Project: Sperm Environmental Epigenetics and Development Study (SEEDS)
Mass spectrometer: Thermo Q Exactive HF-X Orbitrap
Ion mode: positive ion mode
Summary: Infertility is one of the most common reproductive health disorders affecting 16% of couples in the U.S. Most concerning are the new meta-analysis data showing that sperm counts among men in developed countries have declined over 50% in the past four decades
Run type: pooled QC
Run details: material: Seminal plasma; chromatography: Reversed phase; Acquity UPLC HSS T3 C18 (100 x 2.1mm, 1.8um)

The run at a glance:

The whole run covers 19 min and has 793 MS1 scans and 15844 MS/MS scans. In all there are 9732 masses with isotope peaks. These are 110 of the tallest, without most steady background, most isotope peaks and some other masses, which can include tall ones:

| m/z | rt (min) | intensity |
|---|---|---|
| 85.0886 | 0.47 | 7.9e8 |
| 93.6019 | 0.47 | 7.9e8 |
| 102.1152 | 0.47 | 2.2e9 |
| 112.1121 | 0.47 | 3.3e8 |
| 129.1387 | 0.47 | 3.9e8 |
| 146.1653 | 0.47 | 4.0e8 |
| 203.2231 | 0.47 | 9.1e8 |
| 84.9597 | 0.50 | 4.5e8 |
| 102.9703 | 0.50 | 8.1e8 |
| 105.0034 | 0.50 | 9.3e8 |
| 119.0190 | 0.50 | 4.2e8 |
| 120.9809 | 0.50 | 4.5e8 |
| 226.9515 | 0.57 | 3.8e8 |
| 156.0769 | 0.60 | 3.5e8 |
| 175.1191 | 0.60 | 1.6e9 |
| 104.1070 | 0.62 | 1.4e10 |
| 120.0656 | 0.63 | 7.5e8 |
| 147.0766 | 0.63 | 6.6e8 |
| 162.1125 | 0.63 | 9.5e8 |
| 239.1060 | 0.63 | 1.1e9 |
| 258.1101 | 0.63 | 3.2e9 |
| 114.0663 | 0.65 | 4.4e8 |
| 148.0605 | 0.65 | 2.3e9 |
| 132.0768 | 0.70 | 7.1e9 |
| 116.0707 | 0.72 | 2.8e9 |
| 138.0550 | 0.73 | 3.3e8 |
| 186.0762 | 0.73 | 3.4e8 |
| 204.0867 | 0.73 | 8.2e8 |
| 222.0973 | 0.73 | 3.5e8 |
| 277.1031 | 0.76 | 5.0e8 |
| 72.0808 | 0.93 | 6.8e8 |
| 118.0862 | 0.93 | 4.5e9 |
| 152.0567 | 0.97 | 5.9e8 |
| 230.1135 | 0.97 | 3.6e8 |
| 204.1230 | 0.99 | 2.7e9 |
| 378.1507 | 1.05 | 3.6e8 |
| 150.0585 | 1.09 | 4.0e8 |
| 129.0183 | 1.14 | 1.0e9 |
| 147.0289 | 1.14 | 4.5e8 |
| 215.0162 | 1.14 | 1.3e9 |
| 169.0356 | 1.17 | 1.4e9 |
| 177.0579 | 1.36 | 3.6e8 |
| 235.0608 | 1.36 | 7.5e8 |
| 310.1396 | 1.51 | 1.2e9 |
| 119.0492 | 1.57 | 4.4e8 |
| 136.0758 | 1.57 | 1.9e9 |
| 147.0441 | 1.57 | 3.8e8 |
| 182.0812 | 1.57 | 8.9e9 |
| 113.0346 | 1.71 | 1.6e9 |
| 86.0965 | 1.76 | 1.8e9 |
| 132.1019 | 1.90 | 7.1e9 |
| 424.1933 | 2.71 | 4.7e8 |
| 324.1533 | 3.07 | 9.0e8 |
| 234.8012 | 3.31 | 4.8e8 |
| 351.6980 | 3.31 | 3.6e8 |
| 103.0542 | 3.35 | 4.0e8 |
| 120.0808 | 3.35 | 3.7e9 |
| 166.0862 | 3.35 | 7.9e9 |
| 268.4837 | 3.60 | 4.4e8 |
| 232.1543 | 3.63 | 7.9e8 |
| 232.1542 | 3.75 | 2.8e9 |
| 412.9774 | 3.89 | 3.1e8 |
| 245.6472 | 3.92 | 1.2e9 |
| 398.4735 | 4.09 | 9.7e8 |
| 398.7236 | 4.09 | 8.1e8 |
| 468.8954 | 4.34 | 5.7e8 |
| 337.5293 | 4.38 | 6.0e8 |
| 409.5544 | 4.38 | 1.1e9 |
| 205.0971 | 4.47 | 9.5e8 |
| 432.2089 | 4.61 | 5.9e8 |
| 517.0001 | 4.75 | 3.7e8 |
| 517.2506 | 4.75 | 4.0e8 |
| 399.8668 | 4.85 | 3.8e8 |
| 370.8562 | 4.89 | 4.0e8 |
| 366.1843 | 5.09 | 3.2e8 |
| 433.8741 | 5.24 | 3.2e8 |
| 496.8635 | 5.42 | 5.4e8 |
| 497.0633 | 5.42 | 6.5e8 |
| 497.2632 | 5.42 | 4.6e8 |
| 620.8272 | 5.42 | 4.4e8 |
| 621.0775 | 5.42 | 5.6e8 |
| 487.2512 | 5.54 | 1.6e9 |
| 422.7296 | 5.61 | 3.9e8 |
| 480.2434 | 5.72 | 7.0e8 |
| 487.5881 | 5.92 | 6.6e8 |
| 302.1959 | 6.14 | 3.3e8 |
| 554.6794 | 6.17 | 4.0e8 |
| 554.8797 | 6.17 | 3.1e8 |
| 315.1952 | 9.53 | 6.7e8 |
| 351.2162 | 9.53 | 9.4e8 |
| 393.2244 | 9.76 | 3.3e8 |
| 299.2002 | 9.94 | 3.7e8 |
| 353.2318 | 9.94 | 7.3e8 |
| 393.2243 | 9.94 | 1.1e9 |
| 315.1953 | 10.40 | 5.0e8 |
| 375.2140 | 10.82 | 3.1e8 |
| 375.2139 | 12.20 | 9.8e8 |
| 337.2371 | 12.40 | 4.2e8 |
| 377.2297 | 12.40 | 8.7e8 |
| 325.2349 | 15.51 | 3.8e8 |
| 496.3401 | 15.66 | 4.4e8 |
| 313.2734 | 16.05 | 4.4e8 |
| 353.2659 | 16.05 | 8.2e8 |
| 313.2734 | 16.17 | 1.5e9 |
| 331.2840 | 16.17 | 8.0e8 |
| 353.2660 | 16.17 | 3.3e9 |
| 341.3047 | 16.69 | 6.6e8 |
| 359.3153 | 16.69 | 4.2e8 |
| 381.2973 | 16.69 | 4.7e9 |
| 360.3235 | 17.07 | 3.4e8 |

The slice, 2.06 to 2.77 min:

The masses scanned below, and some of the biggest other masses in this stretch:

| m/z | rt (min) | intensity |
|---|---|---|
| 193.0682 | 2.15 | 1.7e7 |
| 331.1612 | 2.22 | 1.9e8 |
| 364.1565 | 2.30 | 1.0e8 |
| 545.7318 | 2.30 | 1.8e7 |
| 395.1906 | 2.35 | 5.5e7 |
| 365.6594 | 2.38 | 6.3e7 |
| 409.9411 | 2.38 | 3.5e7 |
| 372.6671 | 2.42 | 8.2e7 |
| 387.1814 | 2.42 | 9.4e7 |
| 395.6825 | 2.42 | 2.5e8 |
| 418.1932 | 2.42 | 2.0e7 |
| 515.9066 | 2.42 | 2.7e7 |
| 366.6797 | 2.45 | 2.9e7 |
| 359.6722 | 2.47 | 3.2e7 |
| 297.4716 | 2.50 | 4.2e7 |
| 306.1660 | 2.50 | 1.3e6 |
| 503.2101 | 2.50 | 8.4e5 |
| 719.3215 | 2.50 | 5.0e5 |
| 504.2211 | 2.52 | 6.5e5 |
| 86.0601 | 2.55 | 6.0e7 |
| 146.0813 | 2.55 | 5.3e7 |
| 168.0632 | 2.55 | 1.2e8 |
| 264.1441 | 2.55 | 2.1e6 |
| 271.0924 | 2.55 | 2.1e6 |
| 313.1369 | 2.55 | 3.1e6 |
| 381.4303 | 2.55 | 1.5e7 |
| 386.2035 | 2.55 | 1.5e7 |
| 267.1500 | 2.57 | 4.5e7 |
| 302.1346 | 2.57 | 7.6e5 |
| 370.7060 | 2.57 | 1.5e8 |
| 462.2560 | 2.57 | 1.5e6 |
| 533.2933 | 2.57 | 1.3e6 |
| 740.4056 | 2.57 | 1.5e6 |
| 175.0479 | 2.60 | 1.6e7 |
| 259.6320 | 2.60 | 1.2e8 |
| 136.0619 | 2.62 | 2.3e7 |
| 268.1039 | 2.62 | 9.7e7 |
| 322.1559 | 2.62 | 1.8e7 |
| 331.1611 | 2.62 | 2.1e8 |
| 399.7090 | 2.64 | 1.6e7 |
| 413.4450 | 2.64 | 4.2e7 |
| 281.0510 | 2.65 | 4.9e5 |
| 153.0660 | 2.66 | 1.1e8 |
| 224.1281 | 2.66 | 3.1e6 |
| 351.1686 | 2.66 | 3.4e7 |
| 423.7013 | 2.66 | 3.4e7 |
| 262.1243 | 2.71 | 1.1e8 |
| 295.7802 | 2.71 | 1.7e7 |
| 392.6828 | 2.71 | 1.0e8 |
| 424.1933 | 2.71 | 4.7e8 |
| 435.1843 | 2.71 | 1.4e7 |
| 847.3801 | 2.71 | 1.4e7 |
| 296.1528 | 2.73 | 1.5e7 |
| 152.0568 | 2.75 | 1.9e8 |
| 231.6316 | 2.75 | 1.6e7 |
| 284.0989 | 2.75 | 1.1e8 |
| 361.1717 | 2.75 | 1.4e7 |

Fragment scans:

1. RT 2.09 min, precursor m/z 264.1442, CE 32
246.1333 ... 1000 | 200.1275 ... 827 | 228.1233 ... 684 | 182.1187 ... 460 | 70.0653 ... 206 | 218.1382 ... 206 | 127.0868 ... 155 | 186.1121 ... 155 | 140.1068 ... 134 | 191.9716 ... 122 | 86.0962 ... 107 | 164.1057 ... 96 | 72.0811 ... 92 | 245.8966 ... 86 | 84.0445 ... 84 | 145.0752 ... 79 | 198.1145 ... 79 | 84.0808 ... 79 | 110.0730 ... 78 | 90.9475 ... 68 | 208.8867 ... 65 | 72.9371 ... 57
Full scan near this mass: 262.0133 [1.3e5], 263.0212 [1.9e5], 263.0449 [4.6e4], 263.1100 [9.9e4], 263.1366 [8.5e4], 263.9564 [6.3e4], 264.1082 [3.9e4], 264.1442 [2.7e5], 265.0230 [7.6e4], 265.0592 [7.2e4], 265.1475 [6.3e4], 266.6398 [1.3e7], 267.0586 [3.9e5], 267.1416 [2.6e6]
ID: Ion C11H22NO6+, likely [M+H]+ of C11H21NO6; structure open. Class: Carboxylic acids and derivatives.
Peak formulas, by exact mass:
70.0653 C4H8N+
72.0811 C4H10N+
84.0445 C4H6NO+
84.0808 C5H10N+
86.0962 C5H12N+
140.1068 C8H14NO+
182.1187 C10H16NO2+
186.1121 C9H16NO3+ loss of C2H6O3
200.1275 C10H18NO3+ loss of CH2O2 + H2O
218.1382 C10H20NO4+ loss of CH2O2
228.1233 C11H18NO4+ loss of 2 H2O
246.1333 C11H20NO5+ loss of H2O

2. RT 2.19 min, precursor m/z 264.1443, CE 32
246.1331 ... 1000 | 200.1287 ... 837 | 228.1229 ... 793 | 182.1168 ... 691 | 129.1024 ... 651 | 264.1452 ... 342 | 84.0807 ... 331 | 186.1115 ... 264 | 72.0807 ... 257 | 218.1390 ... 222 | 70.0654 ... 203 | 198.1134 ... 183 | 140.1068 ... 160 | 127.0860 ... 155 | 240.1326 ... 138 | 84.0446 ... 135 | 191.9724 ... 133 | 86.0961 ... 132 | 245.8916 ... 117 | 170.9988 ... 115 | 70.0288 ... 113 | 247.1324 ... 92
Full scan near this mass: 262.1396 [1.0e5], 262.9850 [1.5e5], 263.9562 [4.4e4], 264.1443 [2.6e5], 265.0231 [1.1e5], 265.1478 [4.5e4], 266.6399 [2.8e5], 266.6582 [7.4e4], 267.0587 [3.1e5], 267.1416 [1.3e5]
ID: Ion C11H22NO6+, likely [M+H]+ of C11H21NO6; structure open. Class: Carboxylic acids and derivatives.
Peak formulas, by exact mass:
70.0288 C3H4NO+
70.0654 C4H8N+
72.0807 C4H10N+
84.0446 C4H6NO+
84.0807 C5H10N+
86.0961 C5H12N+
140.1068 C8H14NO+
182.1168 C10H16NO2+
198.1134 C10H16NO3+
200.1287 C10H18NO3+ loss of CH2O2 + H2O
218.1390 C10H20NO4+ loss of CH2O2
228.1229 C11H18NO4+ loss of 2 H2O
246.1331 C11H20NO5+ loss of H2O
264.1452 C11H22NO6+ (precursor)

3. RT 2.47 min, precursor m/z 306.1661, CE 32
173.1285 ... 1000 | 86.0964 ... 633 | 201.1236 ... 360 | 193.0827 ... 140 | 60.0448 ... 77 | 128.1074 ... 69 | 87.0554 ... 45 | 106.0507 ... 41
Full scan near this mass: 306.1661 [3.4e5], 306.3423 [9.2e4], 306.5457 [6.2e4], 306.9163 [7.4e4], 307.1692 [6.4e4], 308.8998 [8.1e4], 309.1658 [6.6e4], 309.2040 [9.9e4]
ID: Ion C12H24N3O6+, likely [M+H]+ of C12H23N3O6; structure open. Class: Polypeptides.
Peak formulas, by exact mass:
60.0448 C2H6NO+
86.0964 C5H12N+
87.0554 C3H7N2O+
106.0507 C3H8NO3+
128.1074 C7H14NO+
173.1285 C8H17N2O2+
193.0827 C6H13N2O5+
201.1236 C9H17N2O3+
Ranked candidates for C12H23N3O6 [M+H]+:
Ser-Leu-Ser, CC(C)CC(NC(=O)C(N)CO)C(=O)NC(CO)C(=O)O, p=0.16
Ser-Ile-Ser, CCC(C)C(NC(=O)C(N)CO)C(=O)NC(CO)C(=O)O, p=0.04
none of these, p=0.80

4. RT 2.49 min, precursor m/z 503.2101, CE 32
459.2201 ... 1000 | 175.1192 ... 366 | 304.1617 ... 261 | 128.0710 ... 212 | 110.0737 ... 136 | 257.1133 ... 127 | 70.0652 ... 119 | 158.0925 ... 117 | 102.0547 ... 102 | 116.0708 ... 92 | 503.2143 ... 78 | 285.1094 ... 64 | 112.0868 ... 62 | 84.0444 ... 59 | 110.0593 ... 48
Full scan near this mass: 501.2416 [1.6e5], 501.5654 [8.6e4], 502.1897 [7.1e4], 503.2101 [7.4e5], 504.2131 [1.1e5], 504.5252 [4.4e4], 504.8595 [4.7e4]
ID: Tentative composition C19H31N6O10+.
Peak formulas, by exact mass:
70.0652 C4H8N+
84.0444 C4H6NO+
102.0547 C4H8NO2+
110.0593 C6H8NO+
112.0868 C5H10N3+
116.0708 C5H10NO2+
128.0710 C6H10NO2+
158.0925 C6H12N3O2+
175.1192 C6H15N4O2+
257.1133 C11H17N2O5+
304.1617 C11H22N5O5+
459.2201 C18H31N6O8+ loss of CO2
503.2143 C19H31N6O10+ (precursor)

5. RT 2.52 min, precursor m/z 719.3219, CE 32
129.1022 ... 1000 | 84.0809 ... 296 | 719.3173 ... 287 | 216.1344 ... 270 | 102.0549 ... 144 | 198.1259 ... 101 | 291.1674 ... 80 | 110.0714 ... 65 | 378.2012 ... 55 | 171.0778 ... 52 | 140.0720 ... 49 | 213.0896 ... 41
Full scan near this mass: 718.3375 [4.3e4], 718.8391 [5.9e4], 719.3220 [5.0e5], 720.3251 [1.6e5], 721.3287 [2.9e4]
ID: Tentative composition C28H47N8O14+.
Peak formulas, by exact mass:
84.0809 C5H10N+
102.0549 C4H8NO2+
110.0714 C5H8N3+
129.1022 C6H13N2O+
216.1344 C9H18N3O3+
719.3173 C28H47N8O14+ (precursor)

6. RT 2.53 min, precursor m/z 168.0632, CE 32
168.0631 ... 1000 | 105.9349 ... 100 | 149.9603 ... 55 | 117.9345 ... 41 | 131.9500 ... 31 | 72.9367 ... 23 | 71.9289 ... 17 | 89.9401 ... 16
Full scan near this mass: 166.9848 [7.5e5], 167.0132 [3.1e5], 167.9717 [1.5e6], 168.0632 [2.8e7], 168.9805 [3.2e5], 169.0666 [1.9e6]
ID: Likely inorganic or metal-containing ion. This scan alone may not settle the call.

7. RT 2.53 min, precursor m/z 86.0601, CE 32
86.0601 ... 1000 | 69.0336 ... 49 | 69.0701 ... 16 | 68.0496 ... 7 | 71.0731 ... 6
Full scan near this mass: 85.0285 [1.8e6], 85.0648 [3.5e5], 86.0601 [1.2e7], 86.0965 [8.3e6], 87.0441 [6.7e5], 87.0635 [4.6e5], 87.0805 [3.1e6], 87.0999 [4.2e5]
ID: [M+H]+ of C4H7NO; a weak lead is 2-Pyrrolidinone, OC1=NCCC1 or something close to it.
Peak formulas, by exact mass:
68.0496 C4H6N+ loss of H2O
69.0336 C4H5O+ loss of NH3
86.0601 C4H8NO+ (precursor)
Ranked candidates:
2-Pyrrolidinone, OC1=NCCC1 as [M+H]+, p=0.32
gamma-Aminobutyric acid, NCCCC(=O)O as [M+H-H2O]+, p=0.05
none of these, p=0.63

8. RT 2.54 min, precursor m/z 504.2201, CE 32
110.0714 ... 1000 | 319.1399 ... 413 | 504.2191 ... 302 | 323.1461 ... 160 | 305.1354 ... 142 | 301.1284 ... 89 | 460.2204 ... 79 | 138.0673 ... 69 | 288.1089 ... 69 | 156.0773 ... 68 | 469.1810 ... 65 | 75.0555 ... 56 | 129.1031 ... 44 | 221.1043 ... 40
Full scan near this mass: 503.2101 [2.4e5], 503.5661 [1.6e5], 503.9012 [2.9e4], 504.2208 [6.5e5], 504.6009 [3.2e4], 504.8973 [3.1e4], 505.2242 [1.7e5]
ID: Ion C22H30N7O7+, likely [M+H]+ of C22H29N7O7; structure open. Class: Polypeptides.
Peak formulas, by exact mass:
75.0555 C2H7N2O+
110.0714 C5H8N3+
129.1031 C6H13N2O+
156.0773 C6H10N3O2+
221.1043 C10H13N4O2+
301.1284 C14H21O7+
319.1399 C15H19N4O4+
323.1461 C13H19N6O4+
504.2191 C22H30N7O7+ (precursor)
Ranked candidates for C22H29N7O7 [M+H]+:
NCC(=O)NC(CCC(N)=O)C(=O)NC(Cc1cnc[nH]1)C(=O)NC(Cc1ccc(O)cc1)C(=O)O (in silico), p=0.19
none of these, p=0.81

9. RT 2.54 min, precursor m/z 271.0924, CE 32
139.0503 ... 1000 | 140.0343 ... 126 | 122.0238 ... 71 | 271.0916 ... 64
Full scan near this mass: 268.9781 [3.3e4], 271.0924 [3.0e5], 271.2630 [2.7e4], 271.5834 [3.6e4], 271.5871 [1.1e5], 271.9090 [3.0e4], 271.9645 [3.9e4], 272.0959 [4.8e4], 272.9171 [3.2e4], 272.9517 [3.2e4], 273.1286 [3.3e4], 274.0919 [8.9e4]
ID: Ion C11H15N2O6+, likely [M+H]+ of C11H14N2O6; structure open.
Peak formulas, by exact mass:
122.0238 C6H4NO2+
139.0503 C6H7N2O2+
140.0343 C6H6NO3+
271.0916 C11H15N2O6+ (precursor)
Ranked candidates for C11H14N2O6 [M+H]+:
1 Beta-ribofuranosylpyridin-4-one 3-carboxamide, NC(=O)c1cn(C2OC(CO)C(O)C2O)ccc1=O, p=0.07
NC(=O)c1cccn(C2OC(CO)C(O)C2O)c1=O, p=0.06
none of these, p=0.87

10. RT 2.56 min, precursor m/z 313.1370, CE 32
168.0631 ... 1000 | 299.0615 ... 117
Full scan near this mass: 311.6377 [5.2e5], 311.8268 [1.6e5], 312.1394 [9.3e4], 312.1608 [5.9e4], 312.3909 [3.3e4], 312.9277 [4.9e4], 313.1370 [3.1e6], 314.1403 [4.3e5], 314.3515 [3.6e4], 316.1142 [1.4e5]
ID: The ion is C12H22N2NaO6+.
Peak formulas, by exact mass:
168.0631 C6H11NNaO3+

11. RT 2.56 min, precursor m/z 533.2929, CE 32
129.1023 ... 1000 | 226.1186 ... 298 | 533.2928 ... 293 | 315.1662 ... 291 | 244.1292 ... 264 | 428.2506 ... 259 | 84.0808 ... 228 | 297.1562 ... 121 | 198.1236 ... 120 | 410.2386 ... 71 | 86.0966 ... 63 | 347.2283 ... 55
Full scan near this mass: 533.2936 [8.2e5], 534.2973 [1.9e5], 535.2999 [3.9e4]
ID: Ion C22H41N6O9+, likely [M+H]+ of C22H40N6O9; structure open. Class: Carboxylic acids and derivatives.
Peak formulas, by exact mass:
84.0808 C5H10N+
86.0966 C5H12N+
129.1023 C6H13N2O+
198.1236 C9H16N3O2+
226.1186 C10H16N3O3+
244.1292 C10H18N3O4+
297.1562 C13H21N4O4+
347.2283 C15H31N4O5+
428.2506 C19H34N5O6+
533.2928 C22H41N6O9+ (precursor)

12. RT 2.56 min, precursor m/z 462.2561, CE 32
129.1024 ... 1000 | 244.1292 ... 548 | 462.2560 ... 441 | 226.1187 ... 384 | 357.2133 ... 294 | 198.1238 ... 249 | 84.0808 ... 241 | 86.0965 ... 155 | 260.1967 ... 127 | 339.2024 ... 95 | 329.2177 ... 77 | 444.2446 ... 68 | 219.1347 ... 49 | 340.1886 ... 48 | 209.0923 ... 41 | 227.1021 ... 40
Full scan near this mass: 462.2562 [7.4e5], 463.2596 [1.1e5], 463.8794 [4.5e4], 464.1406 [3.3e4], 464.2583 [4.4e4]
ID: Ion C19H36N5O8+, likely [M+H]+ of C19H35N5O8; structure open. Class: Polypeptides.
Peak formulas, by exact mass:
84.0808 C5H10N+
86.0965 C5H12N+
129.1024 C6H13N2O+
198.1238 C9H16N3O2+
209.0923 C10H13N2O3+
219.1347 C9H19N2O4+
226.1187 C10H16N3O3+
227.1021 C10H15N2O4+
244.1292 C10H18N3O4+
260.1967 C12H26N3O3+
329.2177 C15H29N4O4+
357.2133 C16H29N4O5+
444.2446 C19H34N5O7+ loss of H2O
462.2560 C19H36N5O8+ (precursor)
Ranked candidates for C19H35N5O8 [M+H]+:
CCC(C)C(NC(=O)C(CCCCN)NC(=O)C(N)CC(=O)O)C(=O)NC(CO)C(=O)O (in silico), p=0.15
CC(C)CC(NC(=O)C(CCCCN)NC(=O)C(N)CC(=O)O)C(=O)NC(CO)C(=O)O (in silico), p=0.03
none of these, p=0.82

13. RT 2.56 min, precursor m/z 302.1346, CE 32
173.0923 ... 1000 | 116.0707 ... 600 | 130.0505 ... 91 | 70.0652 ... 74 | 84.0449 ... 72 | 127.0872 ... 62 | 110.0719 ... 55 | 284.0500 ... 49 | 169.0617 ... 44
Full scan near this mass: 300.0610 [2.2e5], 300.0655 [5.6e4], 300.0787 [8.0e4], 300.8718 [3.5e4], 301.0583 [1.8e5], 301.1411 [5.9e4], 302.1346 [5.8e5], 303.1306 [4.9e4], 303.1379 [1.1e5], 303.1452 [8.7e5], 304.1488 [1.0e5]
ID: Ion C12H20N3O6+, likely [M+H]+ of C12H19N3O6; structure open. Class: Carboxylic acids and derivatives.
Peak formulas, by exact mass:
70.0652 C4H8N+
84.0449 C4H6NO+
110.0719 C5H8N3+
116.0707 C5H10NO2+
127.0872 C6H11N2O+
130.0505 C5H8NO3+
169.0617 C7H9N2O3+
173.0923 C7H13N2O3+
Ranked candidates for C12H19N3O6 [M+H]+:
NC(CCC(=O)NCC(=O)N1CCCC1C(=O)O)C(=O)O (in silico), p=0.22
none of these, p=0.78

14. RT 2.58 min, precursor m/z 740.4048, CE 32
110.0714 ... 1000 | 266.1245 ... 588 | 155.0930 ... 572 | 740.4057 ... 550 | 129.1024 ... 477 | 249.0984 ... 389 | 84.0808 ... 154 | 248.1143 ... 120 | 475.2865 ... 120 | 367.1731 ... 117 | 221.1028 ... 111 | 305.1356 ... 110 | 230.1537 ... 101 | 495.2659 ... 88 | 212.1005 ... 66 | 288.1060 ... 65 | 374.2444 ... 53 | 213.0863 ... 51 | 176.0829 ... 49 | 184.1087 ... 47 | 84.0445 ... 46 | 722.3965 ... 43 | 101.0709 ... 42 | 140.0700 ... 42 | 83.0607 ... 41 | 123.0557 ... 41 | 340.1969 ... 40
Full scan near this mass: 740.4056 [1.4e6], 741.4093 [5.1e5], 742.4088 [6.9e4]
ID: Ion C31H54N11O10+, likely [M+H]+ of C31H53N11O10; structure open. Class: Polypeptides.
Peak formulas, by exact mass:
83.0607 C4H7N2+
84.0445 C4H6NO+
84.0808 C5H10N+
101.0709 C4H9N2O+
110.0714 C5H8N3+
123.0557 C6H7N2O+
129.1024 C6H13N2O+
140.0700 C7H10NO2+
155.0930 C6H11N4O+
184.1087 C8H14N3O2+
213.0863 C9H13N2O4+
230.1537 C15H20NO+
248.1143 C11H14N5O2+
249.0984 C11H13N4O3+
288.1060 C8H14N7O5+
374.2444 C21H32N3O3+
722.3965 C31H52N11O9+ loss of H2O
740.4057 C31H54N11O10+ (precursor)

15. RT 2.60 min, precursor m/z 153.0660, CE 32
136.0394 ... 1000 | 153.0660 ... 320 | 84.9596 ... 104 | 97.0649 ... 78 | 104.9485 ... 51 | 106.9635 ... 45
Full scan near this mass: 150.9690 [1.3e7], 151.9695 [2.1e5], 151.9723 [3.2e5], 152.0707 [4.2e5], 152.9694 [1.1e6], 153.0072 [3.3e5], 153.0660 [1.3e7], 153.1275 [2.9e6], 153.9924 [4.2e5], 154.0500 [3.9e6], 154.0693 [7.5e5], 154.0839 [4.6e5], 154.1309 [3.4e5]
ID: Likely N1-Methyl-4-pyridone-3-carboxamide, Cn1ccc(=O)c(C(N)=O)c1 (C7H8N2O2, [M+H]+).
Peak formulas, by exact mass:
97.0649 C6H9O+ loss of CN2O
136.0394 C7H6NO2+ loss of NH3
153.0660 C7H9N2O2+ (precursor)
Ranked candidates for C7H8N2O2 [M+H]+:
N1-Methyl-4-pyridone-3-carboxamide, Cn1ccc(=O)c(C(N)=O)c1, p=0.72
none of these, p=0.28

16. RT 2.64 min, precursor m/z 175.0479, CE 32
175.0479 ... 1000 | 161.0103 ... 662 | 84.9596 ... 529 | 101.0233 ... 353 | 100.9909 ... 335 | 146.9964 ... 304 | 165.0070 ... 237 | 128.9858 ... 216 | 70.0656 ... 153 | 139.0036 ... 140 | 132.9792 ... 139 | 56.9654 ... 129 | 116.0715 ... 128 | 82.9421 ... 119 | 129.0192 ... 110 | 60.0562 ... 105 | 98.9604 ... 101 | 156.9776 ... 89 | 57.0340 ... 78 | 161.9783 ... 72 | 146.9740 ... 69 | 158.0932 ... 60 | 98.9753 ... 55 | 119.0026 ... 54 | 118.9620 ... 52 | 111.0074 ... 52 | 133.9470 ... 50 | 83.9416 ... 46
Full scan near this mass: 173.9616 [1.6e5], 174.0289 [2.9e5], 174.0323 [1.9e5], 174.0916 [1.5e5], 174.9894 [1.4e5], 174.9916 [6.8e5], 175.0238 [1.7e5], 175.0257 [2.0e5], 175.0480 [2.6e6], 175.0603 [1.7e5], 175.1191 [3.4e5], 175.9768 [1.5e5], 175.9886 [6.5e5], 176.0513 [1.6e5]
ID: The ion is C7H8N2NaO2+. Another ion of the same compound would help confirm this. Much of the strong signal is not assigned to this ion.

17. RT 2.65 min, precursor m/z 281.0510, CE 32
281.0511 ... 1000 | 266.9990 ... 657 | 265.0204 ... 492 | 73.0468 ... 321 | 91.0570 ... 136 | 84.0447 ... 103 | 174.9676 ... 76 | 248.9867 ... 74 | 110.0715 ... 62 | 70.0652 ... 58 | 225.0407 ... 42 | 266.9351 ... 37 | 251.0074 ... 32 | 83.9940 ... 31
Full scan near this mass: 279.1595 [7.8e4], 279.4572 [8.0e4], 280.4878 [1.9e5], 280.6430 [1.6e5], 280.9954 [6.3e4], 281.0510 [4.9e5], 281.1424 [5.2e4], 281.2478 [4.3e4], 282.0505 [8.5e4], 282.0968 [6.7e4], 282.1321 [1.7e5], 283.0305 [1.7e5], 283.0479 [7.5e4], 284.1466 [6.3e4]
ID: Likely siloxane background ion. The spectrum may be mixed.

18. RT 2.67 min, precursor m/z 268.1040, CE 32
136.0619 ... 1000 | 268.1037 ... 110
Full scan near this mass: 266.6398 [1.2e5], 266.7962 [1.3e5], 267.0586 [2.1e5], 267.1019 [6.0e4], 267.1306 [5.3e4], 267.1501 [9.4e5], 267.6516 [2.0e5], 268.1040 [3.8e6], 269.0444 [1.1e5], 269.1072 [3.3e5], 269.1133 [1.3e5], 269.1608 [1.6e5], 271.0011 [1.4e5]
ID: Tentative composition C10H14N5O4+.
Peak formulas, by exact mass:
136.0619 C5H6N5+
268.1037 C10H14N5O4+ (precursor)
Ranked candidates for C10H13N5O4 [M+H]+:
2-(hydroxymethyl)-5-(2-imino-1H-purin-9-yl)oxolane-3,4-diol, N=c1nc2c(c[nH]1)ncn2C1OC(CO)C(O)C1O, p=0.14
Adenosine, Nc1ncnc2c1ncn2C1OC(CO)C(O)C1O, p=0.07
2-(6-aminopurin-9-yl)-5-methoxyoxolane-3,4-diol, COC1OC(n2cnc3c(N)ncnc32)C(O)C1O, p=0.06
none of these, p=0.73

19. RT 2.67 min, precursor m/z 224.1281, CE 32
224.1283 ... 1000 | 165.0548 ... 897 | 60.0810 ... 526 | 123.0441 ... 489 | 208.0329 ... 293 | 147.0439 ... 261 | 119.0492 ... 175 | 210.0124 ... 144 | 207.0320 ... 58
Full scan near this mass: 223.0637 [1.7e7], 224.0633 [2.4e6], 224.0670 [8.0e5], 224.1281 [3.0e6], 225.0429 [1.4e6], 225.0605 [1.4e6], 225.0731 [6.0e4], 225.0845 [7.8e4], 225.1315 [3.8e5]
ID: Likely tyrosine betaine, C[N+](C)(C)C(Cc1ccc(O)cc1)C(=O)O (C12H18NO3, [M]+). Class: Carboxylic acids and derivatives. The spectrum may be mixed.
Peak formulas, by exact mass:
60.0810 C3H10N+ protonated trimethylamine
119.0492 C8H7O+
123.0441 C7H7O2+
147.0439 C9H7O2+
165.0548 C9H9O3+ loss of C3H9N
224.1283 C12H18NO3+ (precursor)
Ranked candidates for C12H18NO3 [M]+:
tyrosine betaine, C[N+](C)(C)C(Cc1ccc(O)cc1)C(=O)O, p=0.73
none of these, p=0.27

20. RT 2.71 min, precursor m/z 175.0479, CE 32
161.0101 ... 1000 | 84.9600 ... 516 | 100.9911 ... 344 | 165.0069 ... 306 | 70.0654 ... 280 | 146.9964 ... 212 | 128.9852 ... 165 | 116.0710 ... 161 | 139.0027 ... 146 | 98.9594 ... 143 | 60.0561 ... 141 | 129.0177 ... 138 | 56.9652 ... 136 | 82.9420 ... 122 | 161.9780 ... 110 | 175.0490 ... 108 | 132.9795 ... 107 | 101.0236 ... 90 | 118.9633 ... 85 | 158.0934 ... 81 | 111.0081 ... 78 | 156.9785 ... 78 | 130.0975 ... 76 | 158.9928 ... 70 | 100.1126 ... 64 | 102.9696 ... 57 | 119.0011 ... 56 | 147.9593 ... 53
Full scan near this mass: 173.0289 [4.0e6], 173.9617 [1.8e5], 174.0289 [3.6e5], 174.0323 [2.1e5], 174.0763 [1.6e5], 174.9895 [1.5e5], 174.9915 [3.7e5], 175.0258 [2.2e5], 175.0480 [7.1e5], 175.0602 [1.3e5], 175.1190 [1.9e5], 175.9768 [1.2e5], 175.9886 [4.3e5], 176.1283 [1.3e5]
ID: The ion is C7H8N2NaO2+. Another ion of the same compound would help confirm this. Much of the strong signal is not assigned to this ion. The spectrum may be mixed.

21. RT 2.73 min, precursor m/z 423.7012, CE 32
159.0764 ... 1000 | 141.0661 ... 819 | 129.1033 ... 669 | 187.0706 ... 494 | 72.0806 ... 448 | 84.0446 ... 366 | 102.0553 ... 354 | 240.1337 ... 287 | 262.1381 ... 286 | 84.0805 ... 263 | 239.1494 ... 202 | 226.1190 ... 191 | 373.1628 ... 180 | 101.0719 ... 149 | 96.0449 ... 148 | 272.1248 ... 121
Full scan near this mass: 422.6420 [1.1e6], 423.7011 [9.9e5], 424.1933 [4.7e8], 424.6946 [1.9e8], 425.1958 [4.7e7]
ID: By mass alone: 159.0764 C6H11N2O3+, 141.0661 C6H9N2O2+, 102.0553 C4H8NO2+, 96.0449 C5H6NO+, 84.0805 C5H10N+, 84.0446 C4H6NO+, 72.0806 C4H10N+. Commonly read as 84.0805 (lysine or pipecolate immonium), 84.0446 (glutamate or glutamine fragment), though other structures fit. Formula: undetermined. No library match. The spectrum may be mixed.

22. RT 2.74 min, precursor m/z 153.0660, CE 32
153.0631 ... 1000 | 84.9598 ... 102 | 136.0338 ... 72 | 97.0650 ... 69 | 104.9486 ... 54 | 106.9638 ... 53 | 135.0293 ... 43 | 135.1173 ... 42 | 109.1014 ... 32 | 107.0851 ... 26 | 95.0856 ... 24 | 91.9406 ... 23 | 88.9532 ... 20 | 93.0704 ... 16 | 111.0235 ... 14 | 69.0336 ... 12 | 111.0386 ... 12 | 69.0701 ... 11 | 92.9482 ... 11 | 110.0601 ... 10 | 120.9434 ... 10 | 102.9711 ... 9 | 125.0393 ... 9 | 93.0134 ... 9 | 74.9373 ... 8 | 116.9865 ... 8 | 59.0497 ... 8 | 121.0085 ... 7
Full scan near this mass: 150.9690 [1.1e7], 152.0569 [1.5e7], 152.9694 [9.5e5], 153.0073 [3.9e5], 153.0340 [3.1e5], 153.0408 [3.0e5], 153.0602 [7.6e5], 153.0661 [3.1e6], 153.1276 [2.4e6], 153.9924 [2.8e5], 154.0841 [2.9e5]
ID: By mass alone: 110.0601 C6H8NO+, 97.0650 C6H9O+, 69.0701 C5H9+, 69.0336 C4H5O+, 59.0497 C3H7O+. Formula: undetermined. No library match. The spectrum may be mixed.

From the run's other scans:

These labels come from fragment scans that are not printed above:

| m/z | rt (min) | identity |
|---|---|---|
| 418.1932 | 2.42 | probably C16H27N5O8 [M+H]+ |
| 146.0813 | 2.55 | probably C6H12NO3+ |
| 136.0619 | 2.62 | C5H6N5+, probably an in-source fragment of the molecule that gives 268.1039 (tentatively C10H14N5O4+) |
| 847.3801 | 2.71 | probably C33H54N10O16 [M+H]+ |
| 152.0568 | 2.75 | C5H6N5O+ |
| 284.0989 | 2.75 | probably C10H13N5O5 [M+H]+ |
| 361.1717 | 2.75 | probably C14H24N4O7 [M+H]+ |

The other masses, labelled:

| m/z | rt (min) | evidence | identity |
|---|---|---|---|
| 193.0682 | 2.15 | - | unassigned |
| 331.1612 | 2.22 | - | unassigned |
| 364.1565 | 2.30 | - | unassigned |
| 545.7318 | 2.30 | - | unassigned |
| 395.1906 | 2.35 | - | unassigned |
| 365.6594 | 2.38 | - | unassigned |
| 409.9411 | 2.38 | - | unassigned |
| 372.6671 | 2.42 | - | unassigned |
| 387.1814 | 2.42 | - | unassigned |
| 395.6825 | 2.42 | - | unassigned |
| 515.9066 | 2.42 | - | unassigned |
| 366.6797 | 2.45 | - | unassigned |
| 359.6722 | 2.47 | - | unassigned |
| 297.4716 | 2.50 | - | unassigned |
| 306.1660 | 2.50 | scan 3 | probably C12H23N3O6 [M+H]+ |
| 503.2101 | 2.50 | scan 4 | tentatively C19H31N6O10+ |
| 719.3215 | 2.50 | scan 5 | tentatively C28H47N8O14+ |
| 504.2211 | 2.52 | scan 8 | probably C22H29N7O7 [M+H]+ |
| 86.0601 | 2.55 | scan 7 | tentatively 2-Pyrrolidinone or an isomer, C4H7NO [M+H]+ |
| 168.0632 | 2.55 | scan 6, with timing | probably [M+Na]+ of the molecule that gives 146.0813 (C6H11NO3) |
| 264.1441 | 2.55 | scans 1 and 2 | probably C11H21NO6 [M+H]+ |
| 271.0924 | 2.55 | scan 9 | probably C11H14N2O6 [M+H]+ |
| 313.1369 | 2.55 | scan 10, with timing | probably [2M+Na]+ of the molecule that gives 146.0813 (C6H11NO3) |
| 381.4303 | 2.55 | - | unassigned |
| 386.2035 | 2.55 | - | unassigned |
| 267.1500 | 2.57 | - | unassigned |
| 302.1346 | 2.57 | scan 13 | probably C12H19N3O6 [M+H]+ |
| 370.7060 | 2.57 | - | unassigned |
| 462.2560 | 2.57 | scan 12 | probably C19H35N5O8 [M+H]+ |
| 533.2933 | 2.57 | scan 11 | probably C22H40N6O9 [M+H]+ |
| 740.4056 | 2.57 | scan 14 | probably C31H53N11O10 [M+H]+ |
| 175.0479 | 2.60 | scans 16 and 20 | probably C7H8N2NaO2+ (the spectrum may be mixed) |
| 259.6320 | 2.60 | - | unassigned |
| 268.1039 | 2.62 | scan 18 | tentatively C10H14N5O4+ |
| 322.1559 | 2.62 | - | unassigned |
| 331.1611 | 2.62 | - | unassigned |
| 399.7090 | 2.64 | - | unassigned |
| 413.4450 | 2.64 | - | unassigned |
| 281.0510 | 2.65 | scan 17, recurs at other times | probably a siloxane background ion (perhaps background, or a peak's tail) |
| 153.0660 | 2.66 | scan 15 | likely N1-Methyl-4-pyridone-3-carboxamide, C7H8N2O2 [M+H]+ |
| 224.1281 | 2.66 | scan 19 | likely tyrosine betaine, C12H18NO3 [M]+ (the spectrum may be mixed) |
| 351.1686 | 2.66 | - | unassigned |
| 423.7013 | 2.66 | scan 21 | unassigned |
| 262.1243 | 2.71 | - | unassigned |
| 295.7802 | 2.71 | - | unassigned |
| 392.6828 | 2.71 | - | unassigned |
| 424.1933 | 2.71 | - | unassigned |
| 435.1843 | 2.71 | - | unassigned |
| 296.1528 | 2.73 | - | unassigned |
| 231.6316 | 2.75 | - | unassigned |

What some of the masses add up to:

- At 2.55 min, 3 masses probably come from one molecule, C6H11NO3: 146.0813 [M+H]+, 168.0632 [M+Na]+ and 313.1369 [2M+Na]+.